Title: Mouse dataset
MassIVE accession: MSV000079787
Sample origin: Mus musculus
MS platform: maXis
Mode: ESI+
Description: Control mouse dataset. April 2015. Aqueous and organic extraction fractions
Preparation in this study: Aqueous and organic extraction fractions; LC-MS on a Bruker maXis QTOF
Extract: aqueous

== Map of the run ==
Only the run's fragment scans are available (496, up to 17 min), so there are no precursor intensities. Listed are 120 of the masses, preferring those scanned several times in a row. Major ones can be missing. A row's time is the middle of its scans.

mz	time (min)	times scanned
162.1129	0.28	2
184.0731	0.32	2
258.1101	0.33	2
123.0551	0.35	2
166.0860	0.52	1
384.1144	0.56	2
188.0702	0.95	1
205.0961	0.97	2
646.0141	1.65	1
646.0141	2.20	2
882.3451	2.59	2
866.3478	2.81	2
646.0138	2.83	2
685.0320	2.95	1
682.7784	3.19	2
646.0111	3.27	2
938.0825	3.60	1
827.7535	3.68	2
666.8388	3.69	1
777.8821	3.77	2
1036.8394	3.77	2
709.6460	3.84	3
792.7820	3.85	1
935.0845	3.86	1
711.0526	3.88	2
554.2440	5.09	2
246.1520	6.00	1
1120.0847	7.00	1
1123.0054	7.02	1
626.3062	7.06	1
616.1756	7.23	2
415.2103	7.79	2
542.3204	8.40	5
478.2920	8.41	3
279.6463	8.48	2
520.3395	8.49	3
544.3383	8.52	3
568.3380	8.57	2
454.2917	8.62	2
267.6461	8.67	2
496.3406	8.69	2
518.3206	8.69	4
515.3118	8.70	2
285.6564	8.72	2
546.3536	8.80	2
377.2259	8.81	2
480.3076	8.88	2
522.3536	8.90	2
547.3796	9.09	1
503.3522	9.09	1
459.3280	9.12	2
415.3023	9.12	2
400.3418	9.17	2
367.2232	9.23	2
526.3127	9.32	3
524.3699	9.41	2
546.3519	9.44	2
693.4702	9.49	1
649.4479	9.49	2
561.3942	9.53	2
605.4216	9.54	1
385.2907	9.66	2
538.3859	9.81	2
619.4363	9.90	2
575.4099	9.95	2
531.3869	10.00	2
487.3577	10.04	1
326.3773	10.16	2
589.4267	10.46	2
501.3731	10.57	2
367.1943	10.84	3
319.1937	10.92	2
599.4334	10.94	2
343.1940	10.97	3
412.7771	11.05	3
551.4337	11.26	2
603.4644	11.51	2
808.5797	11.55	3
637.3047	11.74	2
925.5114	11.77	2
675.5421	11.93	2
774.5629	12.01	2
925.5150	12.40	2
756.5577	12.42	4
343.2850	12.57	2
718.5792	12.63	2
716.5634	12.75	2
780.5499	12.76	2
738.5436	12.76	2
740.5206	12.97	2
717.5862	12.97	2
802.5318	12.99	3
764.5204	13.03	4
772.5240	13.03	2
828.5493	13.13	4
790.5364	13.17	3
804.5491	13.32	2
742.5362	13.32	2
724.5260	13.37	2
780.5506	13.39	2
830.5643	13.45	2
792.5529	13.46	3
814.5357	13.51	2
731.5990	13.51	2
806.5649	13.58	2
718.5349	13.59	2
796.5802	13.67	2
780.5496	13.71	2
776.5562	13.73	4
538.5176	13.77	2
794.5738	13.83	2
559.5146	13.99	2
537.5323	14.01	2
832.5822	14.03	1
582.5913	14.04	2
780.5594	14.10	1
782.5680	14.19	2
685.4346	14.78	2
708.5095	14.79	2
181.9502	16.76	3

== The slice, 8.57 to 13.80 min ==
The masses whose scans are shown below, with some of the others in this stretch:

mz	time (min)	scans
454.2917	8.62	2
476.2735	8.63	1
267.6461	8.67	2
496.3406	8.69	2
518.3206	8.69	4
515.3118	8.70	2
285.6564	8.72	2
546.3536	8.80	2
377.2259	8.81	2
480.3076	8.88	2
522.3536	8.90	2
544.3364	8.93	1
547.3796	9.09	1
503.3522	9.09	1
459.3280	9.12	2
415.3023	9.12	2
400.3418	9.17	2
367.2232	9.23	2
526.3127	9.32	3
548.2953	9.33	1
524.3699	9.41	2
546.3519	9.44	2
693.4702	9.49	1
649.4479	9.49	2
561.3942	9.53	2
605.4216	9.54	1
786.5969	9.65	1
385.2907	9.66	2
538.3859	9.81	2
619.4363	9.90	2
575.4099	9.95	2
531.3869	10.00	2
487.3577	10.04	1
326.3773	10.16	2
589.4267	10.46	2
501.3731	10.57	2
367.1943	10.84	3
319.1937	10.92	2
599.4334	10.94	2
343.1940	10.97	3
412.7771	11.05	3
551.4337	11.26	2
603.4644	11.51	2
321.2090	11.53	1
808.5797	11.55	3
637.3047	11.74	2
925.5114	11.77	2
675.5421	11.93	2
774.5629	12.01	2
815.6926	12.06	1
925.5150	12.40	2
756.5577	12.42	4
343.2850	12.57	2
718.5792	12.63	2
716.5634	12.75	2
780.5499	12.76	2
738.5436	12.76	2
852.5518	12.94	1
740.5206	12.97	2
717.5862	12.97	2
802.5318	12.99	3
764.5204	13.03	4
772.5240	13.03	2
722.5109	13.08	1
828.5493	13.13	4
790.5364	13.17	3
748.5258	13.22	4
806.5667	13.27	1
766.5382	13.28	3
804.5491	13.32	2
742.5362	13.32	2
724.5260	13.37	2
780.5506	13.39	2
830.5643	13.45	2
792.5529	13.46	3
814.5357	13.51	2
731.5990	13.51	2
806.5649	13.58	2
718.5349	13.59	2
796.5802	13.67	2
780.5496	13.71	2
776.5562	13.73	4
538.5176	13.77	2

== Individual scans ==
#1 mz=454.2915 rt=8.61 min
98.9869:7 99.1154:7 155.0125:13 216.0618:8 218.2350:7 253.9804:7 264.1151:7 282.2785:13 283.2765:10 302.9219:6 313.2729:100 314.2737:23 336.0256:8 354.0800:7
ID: [M+H]+ of LPE 16:0, C21H44NO7P (rule-based lipid annotation).
Assigned peaks:
  99.1154: C7H15+
  216.0618: C5H15NO6P+
  282.2785: C18H36NO+
  313.2729: C19H37O3+

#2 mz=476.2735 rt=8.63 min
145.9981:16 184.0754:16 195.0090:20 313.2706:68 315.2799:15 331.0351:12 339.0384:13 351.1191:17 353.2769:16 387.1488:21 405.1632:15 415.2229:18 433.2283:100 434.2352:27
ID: Appears at about the same time as scan 1, and together they fit one molecule, C21H44NO7P, as [M+H]+ there and [M+Na]+ here. Probably LPE 16:0, C21H44NO7P, as [M+Na]+.

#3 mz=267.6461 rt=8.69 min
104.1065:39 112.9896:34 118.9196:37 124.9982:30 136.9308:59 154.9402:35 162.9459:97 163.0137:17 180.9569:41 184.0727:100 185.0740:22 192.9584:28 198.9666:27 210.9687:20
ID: Likely inorganic or metal-containing ion. A better scan would help confirm this. (p = 0.68)

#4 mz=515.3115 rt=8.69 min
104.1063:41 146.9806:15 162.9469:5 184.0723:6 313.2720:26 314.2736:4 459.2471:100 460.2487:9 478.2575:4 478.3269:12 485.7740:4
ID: Neutral losses: C4H8 to 459.2471. Low-mass fragments fit 104.1063 C5H14NO+.

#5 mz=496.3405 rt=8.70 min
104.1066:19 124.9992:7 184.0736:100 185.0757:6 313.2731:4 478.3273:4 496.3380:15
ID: Fragments are those of a lysophosphatidylcholine. Mass fits LPC 16:0, C24H50NO7P, as [M+H]+. Branching and the place of the chain on the backbone are not determined.
Assigned peaks:
  104.1066: C5H14NO+
  124.9992: C2H6O4P+
  478.3273: C24H49NO6P+ loss of H2O
  496.3380: C24H51NO7P+ precursor

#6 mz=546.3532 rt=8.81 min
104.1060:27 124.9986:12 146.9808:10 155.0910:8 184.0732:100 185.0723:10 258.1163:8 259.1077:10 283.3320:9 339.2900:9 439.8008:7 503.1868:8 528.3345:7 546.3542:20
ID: Likely formula C28H52NO7P ([M+H]+, ion C28H53NO7P+). (p = 0.74).
Assigned peaks:
  104.1060: C5H14NO+
  124.9986: C2H6O4P+
  259.1077: C12H20O4P+
  339.2900: C21H39O3+
  546.3542: C28H53NO7P+ precursor

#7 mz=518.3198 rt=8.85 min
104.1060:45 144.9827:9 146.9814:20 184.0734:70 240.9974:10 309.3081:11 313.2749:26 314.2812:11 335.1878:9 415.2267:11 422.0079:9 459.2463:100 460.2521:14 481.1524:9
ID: Appears at about the same time as scan 5, and together they fit one molecule, C24H50NO7P, as [M+H]+ there and [M+Na]+ here. Probably LPC 16:0, C24H50NO7P, as [M+Na]+. (p = 0.89).
Assigned peaks:
  104.1060: C5H14NO+
  146.9814: C2H5NaO4P+
  459.2463: C21H41NaO7P+ loss of C3H9N

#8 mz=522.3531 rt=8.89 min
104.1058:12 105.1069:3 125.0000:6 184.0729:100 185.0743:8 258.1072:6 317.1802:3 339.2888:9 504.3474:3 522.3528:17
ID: LPC 18:1, C26H52NO7P, [M+H]+; lysophosphatidylcholine by its class-specific fragments. The chain is known only by its carbons and double bonds.
Assigned peaks:
  104.1058: C5H14NO+
  125.0000: C2H6O4P+
  258.1072: C8H21NO6P+
  339.2888: C21H39O3+
  522.3528: C26H53NO7P+ precursor

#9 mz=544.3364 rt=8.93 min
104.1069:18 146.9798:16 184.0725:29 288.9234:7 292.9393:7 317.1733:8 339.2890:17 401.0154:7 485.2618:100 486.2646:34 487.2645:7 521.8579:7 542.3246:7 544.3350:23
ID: Elutes with scan 8, and together they fit one molecule, C26H52NO7P, as [M+H]+ there and [M+Na]+ here. That would make the ion C26H52NNaO7P+.
Assigned peaks:
  104.1069: C5H14NO+
  339.2890: C21H39O3+
  485.2618: C23H43NaO7P+ loss of C3H9N
  544.3350: C26H52NNaO7P+ precursor

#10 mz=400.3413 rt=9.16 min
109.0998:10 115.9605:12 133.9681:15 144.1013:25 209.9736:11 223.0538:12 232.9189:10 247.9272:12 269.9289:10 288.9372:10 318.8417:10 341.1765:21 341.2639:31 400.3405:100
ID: Ion formula C23H46NO4+; adduct and structure open. Much of the strong signal is not assigned to this ion.

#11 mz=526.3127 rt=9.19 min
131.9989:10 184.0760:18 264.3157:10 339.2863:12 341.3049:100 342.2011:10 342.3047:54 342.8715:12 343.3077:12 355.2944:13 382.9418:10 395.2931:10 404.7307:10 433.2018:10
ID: Probably LPS 18:0, C24H48NO9P, as [M+H]+. (p = 0.76).
Assigned peaks:
  339.2863: C21H39O3+
  341.3049: C21H41O3+
  342.2011: C14H33NO6P+

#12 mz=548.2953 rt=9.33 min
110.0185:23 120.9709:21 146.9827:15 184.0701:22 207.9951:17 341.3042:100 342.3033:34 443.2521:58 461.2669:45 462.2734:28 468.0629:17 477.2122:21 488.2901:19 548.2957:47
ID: Appears at about the same time as scan 11, and together they fit one molecule, C24H48NO9P, as [M+H]+ there and [M+Na]+ here. A weak lead: LPS 18:0, C24H48NO9P, [M+Na]+.

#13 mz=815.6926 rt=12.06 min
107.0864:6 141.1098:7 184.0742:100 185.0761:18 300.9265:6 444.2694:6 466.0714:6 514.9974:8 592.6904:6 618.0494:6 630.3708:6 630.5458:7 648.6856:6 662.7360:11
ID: Probably SM 42:1;O2, C47H95N2O6P, as [M+H]+. (p = 0.76).
Assigned peaks:
  107.0864: C8H11+

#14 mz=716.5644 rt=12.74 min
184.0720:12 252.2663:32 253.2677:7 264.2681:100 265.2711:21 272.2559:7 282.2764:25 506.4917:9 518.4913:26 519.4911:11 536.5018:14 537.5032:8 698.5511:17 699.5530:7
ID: Tentative: HexCer 34:1;O3 (C40H77NO9, [M+H]+). Only the total of carbons and double bonds is known.
Assigned peaks:
  252.2663: C17H34N+
  264.2681: C18H34N+
  272.2559: C16H34NO2+
  282.2764: C18H36NO+
  506.4917: C33H64NO2+
  518.4913: C34H64NO2+
  536.5018: C34H66NO3+

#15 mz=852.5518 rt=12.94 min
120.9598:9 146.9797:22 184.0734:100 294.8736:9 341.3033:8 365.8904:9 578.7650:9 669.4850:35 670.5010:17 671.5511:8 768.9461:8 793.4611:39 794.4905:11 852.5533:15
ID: A weak lead: PC 42:10;O, C50H80NO9P, [M+H-H2O]+. (p = 0.59).
Assigned peaks:
  341.3033: C21H41O3+
  794.4905: C47H71O8P+•
  852.5533: C50H79NO8P+ precursor

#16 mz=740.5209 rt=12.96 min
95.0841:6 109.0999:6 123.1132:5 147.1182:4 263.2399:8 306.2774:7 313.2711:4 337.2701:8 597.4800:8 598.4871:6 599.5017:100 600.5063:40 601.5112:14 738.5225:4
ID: Level 3: PE 36:4 | C41H74NO8P | [M+H]+.
Assigned peaks:
  95.0841: C7H11+
  109.0999: C8H13+
  306.2774: C20H36NO+
  337.2701: C21H37O3+
  599.5017: C39H67O4+

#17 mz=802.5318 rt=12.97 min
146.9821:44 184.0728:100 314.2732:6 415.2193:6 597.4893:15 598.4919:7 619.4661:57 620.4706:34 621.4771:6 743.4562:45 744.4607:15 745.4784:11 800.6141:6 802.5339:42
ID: Ion formula C44H78NNaO8P+; adduct and structure open. (p = 0.94).
Assigned peaks:
  146.9821: C2H5NaO4P+
  743.4562: C41H69NaO8P+ loss of C3H9N
  745.4784: C41H71NaO8P+ loss of C3H7N
  802.5339: C44H78NNaO8P+ precursor

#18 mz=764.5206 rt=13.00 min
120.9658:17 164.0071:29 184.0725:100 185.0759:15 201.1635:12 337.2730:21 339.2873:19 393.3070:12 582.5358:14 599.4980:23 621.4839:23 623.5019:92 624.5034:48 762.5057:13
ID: Ion formula C43H75NO8P+; adduct and structure open. (p = 0.97).
Assigned peaks:
  201.1635: C15H21+
  337.2730: C21H37O3+
  339.2873: C21H39O3+
  599.4980: C39H67O4+
  623.5019: C41H67O4+

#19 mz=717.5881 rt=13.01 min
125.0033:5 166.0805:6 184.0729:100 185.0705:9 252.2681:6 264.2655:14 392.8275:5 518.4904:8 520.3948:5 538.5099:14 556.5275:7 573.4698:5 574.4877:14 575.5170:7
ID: Fragments are those of a sphingomyelin. Mass fits SM 35:1;O2, C40H81N2O6P, as [M+H]+.
Assigned peaks:
  252.2681: C17H34N+
  518.4904: C34H64NO2+
  573.4698: C32H66N2O4P+

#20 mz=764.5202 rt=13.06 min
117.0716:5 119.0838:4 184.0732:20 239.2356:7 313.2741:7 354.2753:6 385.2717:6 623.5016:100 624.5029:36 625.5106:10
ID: Ion formula C43H75NO8P+; adduct and structure open. (p = 0.99). Likely class: Glycerophospholipids.
Assigned peaks:
  119.0838: C9H11+
  239.2356: C16H31O+
  313.2741: C19H37O3+
  623.5016: C41H67O4+

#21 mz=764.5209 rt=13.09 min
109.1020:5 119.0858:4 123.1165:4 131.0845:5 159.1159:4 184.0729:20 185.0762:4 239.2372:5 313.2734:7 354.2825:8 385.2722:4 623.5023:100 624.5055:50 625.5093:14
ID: Ion formula C43H75NO8P+; adduct and structure open. (p = 0.99). Likely class: Glycerophospholipids.
Assigned peaks:
  109.1020: C8H13+
  131.0845: C10H11+
  239.2372: C16H31O+
  313.2734: C19H37O3+
  623.5023: C41H67O4+

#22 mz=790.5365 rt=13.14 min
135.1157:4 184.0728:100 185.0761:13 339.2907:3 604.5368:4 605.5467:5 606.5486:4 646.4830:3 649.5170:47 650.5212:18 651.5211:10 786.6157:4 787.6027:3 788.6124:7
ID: Ion formula C45H77NO8P+; adduct and structure open. (p = 1.00).
Assigned peaks:
  135.1157: C10H15+
  605.5467: C39H73O4+
  649.5170: C43H69O4+

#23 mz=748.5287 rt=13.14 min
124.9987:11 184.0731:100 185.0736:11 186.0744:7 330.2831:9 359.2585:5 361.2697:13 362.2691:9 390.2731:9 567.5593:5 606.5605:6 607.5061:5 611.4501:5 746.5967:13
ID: Best ion formula, uncertain: C43H75NO7P+. (p = 0.76).
Assigned peaks:
  124.9987: C2H6O4P+
  186.0744: C8H12NO4+
  359.2585: C23H35O3+
  361.2697: C23H37O3+
  362.2691: C22H36NO3+
  390.2731: C20H41NO4P+
  606.5605: C42H72NO+
  607.5061: C41H67O3+

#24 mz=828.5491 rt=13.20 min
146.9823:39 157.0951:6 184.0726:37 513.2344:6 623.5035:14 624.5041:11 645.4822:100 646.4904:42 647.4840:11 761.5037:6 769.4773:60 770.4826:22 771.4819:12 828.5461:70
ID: Ion formula C46H80NNaO8P+; adduct and structure open. (p = 0.98). Likely class: Glycerophospholipids.
Assigned peaks:
  146.9823: C2H5NaO4P+
  513.2344: C27H39NaO6P+
  624.5041: C35H72NNaO4P+
  769.4773: C43H71NaO8P+ loss of C3H9N
  828.5461: C46H80NNaO8P+ precursor

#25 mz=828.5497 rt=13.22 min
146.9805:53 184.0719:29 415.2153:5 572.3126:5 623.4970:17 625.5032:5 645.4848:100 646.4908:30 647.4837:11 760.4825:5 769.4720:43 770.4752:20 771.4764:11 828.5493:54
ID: Ion formula C46H80NNaO8P+; adduct and structure open. (p = 0.98).
Assigned peaks:
  146.9805: C2H5NaO4P+
  572.3126: C30H48NNaO6P+
  760.4825: C41H72NNaO8P+ loss of C5H8
  769.4720: C43H71NaO8P+ loss of C3H9N
  828.5493: C46H80NNaO8P+ precursor

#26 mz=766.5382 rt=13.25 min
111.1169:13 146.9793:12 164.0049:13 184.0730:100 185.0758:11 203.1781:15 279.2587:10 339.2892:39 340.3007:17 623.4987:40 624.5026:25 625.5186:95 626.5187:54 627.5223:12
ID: Ion formula C43H77NO8P+; adduct and structure open. (p = 0.97).
Assigned peaks:
  111.1169: C8H15+
  203.1781: C15H23+
  339.2892: C21H39O3+
  340.3007: C24H38N+
  625.5186: C41H69O4+

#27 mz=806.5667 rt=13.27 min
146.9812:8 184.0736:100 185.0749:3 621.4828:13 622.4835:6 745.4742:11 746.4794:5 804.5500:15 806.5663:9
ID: Likely formula C46H80NO8P ([M+H]+, ion C46H81NO8P+). (p = 0.94)

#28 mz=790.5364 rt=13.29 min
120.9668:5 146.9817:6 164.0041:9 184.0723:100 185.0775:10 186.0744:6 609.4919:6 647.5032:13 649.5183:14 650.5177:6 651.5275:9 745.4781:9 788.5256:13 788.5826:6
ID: Ion formula C45H77NO8P+; adduct and structure open. (p = 0.96).
Assigned peaks:
  649.5183: C43H69O4+
  745.4781: C43H70O8P+ loss of C2H7N

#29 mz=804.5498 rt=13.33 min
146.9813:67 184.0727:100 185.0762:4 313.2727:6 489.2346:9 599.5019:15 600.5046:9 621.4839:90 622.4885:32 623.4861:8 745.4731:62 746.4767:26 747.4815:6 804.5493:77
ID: Ion formula C44H80NNaO8P+; adduct and structure open. (p = 0.98).
Assigned peaks:
  146.9813: C2H5NaO4P+
  313.2727: C19H37O3+
  489.2346: C25H39NaO6P+
  745.4731: C41H71NaO8P+ loss of C3H9N
  804.5493: C44H80NNaO8P+ precursor

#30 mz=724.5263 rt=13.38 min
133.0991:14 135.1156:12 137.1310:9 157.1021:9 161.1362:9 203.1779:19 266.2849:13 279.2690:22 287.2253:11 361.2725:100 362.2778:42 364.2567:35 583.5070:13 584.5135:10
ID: Ion formula C41H75NO7P+; adduct and structure open. (p = 1.00). Likely class: Glycerophospholipids.
Assigned peaks:
  135.1156: C10H15+
  137.1310: C10H17+
  203.1779: C15H23+
  266.2849: C18H36N+
  279.2690: C19H35O+
  287.2253: C19H29NO+•
  361.2725: C23H37O3+
  364.2567: C22H36O4+•
  583.5070: C39H67O3+
  584.5135: C35H71NO3P+

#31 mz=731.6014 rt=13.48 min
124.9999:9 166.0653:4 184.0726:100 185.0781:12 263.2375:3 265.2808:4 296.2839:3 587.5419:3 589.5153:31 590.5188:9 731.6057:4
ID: Lipid: SM 36:1;O2 (C41H83N2O6P, [M+H]+).
Assigned peaks:
  124.9999: C2H6O4P+
  731.6057: C41H84N2O6P+ precursor

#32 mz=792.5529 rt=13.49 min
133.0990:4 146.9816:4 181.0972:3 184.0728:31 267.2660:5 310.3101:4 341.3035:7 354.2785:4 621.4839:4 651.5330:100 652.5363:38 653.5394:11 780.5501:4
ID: Ion formula C45H79NO8P+; adduct and structure open. (p = 1.00).
Assigned peaks:
  267.2660: C18H35O+
  341.3035: C21H41O3+
  651.5330: C43H71O4+

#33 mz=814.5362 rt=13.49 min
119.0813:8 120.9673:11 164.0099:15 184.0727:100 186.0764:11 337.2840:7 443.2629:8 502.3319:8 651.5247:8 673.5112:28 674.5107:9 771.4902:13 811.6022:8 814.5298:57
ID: Ion formula C45H78NNaO8P+; adduct and structure open. This ion alone may not settle the call. (p = 0.95).
Assigned peaks:
  120.9673: C2H2O4P+
  771.4902: C43H73NaO8P+ loss of C2H5N
  814.5298: C45H78NNaO8P+ precursor

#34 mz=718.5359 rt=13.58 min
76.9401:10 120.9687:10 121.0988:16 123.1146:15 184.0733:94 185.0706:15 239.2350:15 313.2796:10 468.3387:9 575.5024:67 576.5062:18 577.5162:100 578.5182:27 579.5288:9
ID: Ion formula C39H77NO8P+; adduct and structure open. (p = 0.99).
Assigned peaks:
  120.9687: C2H2O4P+
  239.2350: C16H31O+
  575.5024: C37H67O4+
  577.5162: C37H69O4+

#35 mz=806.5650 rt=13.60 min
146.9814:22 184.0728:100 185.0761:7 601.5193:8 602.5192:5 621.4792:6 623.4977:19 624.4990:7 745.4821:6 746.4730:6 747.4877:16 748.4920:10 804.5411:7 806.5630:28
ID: Likely formula C46H80NO8P ([M+H]+, ion C46H81NO8P+). (p = 0.90).
Assigned peaks:
  601.5193: C39H69O4+
  621.4792: C34H70O7P+
  747.4877: C43H72O8P+ loss of C3H9N
  748.4920: C42H71NO8P+ loss of C4H10
  806.5630: C46H81NO8P+ precursor

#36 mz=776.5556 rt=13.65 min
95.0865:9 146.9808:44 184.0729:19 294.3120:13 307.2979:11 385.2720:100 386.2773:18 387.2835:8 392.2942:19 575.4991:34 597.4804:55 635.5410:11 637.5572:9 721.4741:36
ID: Ion formula C45H79NO7P+; adduct and structure open. (p = 1.00).
Assigned peaks:
  95.0865: C7H11+
  307.2979: C21H39O+
  392.2942: C27H38NO+
  575.4991: C37H67O4+
  635.5410: C43H71O3+
  637.5572: C43H73O3+

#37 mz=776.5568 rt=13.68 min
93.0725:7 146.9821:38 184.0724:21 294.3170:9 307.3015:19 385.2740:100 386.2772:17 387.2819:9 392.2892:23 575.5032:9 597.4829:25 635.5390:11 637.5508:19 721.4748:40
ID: Ion formula C45H79NO7P+; adduct and structure open. (p = 1.00).
Assigned peaks:
  385.2740: C25H37O3+
  392.2892: C20H43NO4P+
  575.5032: C37H67O4+
  635.5390: C43H71O3+
  637.5508: C43H73O3+

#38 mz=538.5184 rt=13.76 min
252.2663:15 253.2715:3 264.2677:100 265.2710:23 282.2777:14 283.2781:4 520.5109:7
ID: Level 3: Cer 18:1;O2/16:0 | C34H67NO3 | [M+H]+. Double-bond positions are not determined.
Assigned peaks:
  252.2663: C17H34N+
  264.2677: C18H34N+
  282.2777: C18H36NO+
  520.5109: C34H66NO2+ loss of H2O

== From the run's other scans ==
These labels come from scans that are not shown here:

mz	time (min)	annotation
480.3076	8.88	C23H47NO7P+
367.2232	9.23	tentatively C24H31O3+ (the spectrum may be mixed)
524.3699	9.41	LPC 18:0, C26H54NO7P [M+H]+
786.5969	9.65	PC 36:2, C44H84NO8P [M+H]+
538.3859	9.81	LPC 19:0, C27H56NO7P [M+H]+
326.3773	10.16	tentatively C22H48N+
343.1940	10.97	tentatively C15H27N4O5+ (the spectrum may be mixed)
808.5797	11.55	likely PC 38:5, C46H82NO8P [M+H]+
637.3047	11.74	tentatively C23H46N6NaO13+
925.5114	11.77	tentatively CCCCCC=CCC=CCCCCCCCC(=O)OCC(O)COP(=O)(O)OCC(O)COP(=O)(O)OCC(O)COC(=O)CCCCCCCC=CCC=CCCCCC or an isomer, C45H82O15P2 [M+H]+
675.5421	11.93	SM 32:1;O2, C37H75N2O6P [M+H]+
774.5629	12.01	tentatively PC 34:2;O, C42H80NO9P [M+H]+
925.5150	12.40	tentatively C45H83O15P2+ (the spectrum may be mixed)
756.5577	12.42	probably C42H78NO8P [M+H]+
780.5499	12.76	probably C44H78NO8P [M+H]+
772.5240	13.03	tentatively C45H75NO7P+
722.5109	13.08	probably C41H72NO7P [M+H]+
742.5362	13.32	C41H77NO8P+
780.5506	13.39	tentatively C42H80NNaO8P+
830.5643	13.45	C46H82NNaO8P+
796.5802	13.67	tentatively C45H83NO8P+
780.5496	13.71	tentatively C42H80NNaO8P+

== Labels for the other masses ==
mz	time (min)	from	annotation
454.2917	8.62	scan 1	LPE 16:0, C21H44NO7P [M+H]+
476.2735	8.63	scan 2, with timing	probably [M+Na]+ of the molecule that gives 454.2917 (LPE 16:0)
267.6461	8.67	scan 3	probably an inorganic or metal-containing ion
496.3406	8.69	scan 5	LPC 16:0, C24H50NO7P [M+H]+
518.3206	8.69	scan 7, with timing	probably [M+Na]+ of the molecule that gives 496.3406 (LPC 16:0)
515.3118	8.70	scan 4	unknown
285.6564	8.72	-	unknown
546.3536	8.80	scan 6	probably C28H52NO7P [M+H]+
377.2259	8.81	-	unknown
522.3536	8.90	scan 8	LPC 18:1, C26H52NO7P [M+H]+
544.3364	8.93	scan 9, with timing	probably [M+Na]+ of the molecule that gives 522.3536 (LPC 18:1)
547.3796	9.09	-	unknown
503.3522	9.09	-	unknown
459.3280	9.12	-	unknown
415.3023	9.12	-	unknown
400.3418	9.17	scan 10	probably C23H46NO4+ (the spectrum may be mixed)
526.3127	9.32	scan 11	likely LPS 18:0, C24H48NO9P [M+H]+
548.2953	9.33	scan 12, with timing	probably [M+Na]+ of the molecule that gives 526.3127 (likely LPS 18:0)
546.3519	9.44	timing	probably [M+Na]+ of the molecule that gives 524.3699 (LPC 18:0)
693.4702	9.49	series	likely an ethoxylated polymer, one of a series with steps of C2H4O
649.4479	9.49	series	likely an ethoxylated polymer, one of a series with steps of C2H4O
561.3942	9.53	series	likely an ethoxylated polymer, one of a series with steps of C2H4O
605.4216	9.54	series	likely an ethoxylated polymer, one of a series with steps of C2H4O
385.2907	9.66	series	likely an ethoxylated polymer, one of a series with steps of C2H4O
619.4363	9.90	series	likely an ethoxylated polymer, one of a series with steps of C2H4O
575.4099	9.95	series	likely an ethoxylated polymer, one of a series with steps of C2H4O
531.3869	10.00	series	likely an ethoxylated polymer, one of a series with steps of C2H4O
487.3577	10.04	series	likely an ethoxylated polymer, one of a series with steps of C2H4O
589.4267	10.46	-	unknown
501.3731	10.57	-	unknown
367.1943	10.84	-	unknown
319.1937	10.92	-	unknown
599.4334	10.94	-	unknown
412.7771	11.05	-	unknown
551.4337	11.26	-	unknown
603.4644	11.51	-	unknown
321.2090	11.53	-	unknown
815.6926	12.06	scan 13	likely SM 42:1;O2, C47H95N2O6P [M+H]+
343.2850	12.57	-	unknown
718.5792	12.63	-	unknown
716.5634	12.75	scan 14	tentatively HexCer 34:1;O3 or an isomer, C40H77NO9 [M+H]+
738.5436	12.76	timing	probably [M+Na]+ of the molecule that gives 716.5634 (tentatively HexCer 34:1;O3 or an isomer)
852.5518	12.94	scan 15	tentatively PC 42:10;O, C50H80NO9P [M+H-H2O]+
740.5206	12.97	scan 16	PE 36:4, C41H74NO8P [M+H]+
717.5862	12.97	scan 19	SM 35:1;O2, C40H81N2O6P [M+H]+
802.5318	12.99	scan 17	C44H78NNaO8P+
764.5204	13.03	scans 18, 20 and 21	C43H75NO8P+
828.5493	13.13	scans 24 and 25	C46H80NNaO8P+
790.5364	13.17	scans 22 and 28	C45H77NO8P+
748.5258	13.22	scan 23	tentatively C43H75NO7P+
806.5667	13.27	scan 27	probably C46H80NO8P [M+H]+
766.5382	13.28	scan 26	C43H77NO8P+
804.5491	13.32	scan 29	C44H80NNaO8P+
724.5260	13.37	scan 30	C41H75NO7P+
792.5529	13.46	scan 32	C45H79NO8P+
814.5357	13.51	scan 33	probably C45H78NNaO8P+
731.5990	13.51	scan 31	SM 36:1;O2, C41H83N2O6P [M+H]+
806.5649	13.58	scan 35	probably C46H80NO8P [M+H]+
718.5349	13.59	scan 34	C39H77NO8P+
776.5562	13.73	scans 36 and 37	C45H79NO7P+
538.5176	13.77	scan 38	Cer 18:1;O2/16:0, C34H67NO3 [M+H]+

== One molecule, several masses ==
- At 8.62 min, 2 masses probably come from one molecule, LPE 16:0 (C21H44NO7P): 454.2917 [M+H]+ and 476.2735 [M+Na]+.
- At 8.69 min, 2 masses probably come from one molecule, LPC 16:0 (C24H50NO7P): 496.3406 [M+H]+ and 518.3206 [M+Na]+.
- At 8.90 min, 2 masses probably come from one molecule, LPC 18:1 (C26H52NO7P): 522.3536 [M+H]+ and 544.3364 [M+Na]+.
- At 9.32 min, 2 masses probably come from one molecule, likely LPS 18:0 (C24H48NO9P): 526.3127 [M+H]+ and 548.2953 [M+Na]+.
- At 9.41 min, 2 masses probably come from one molecule, LPC 18:0 (C26H54NO7P): 524.3699 [M+H]+ and 546.3519 [M+Na]+.
- At 12.75 min, 2 masses probably come from one molecule, tentatively HexCer 34:1;O3 or an isomer (C40H77NO9): 716.5634 [M+H]+ and 738.5436 [M+Na]+.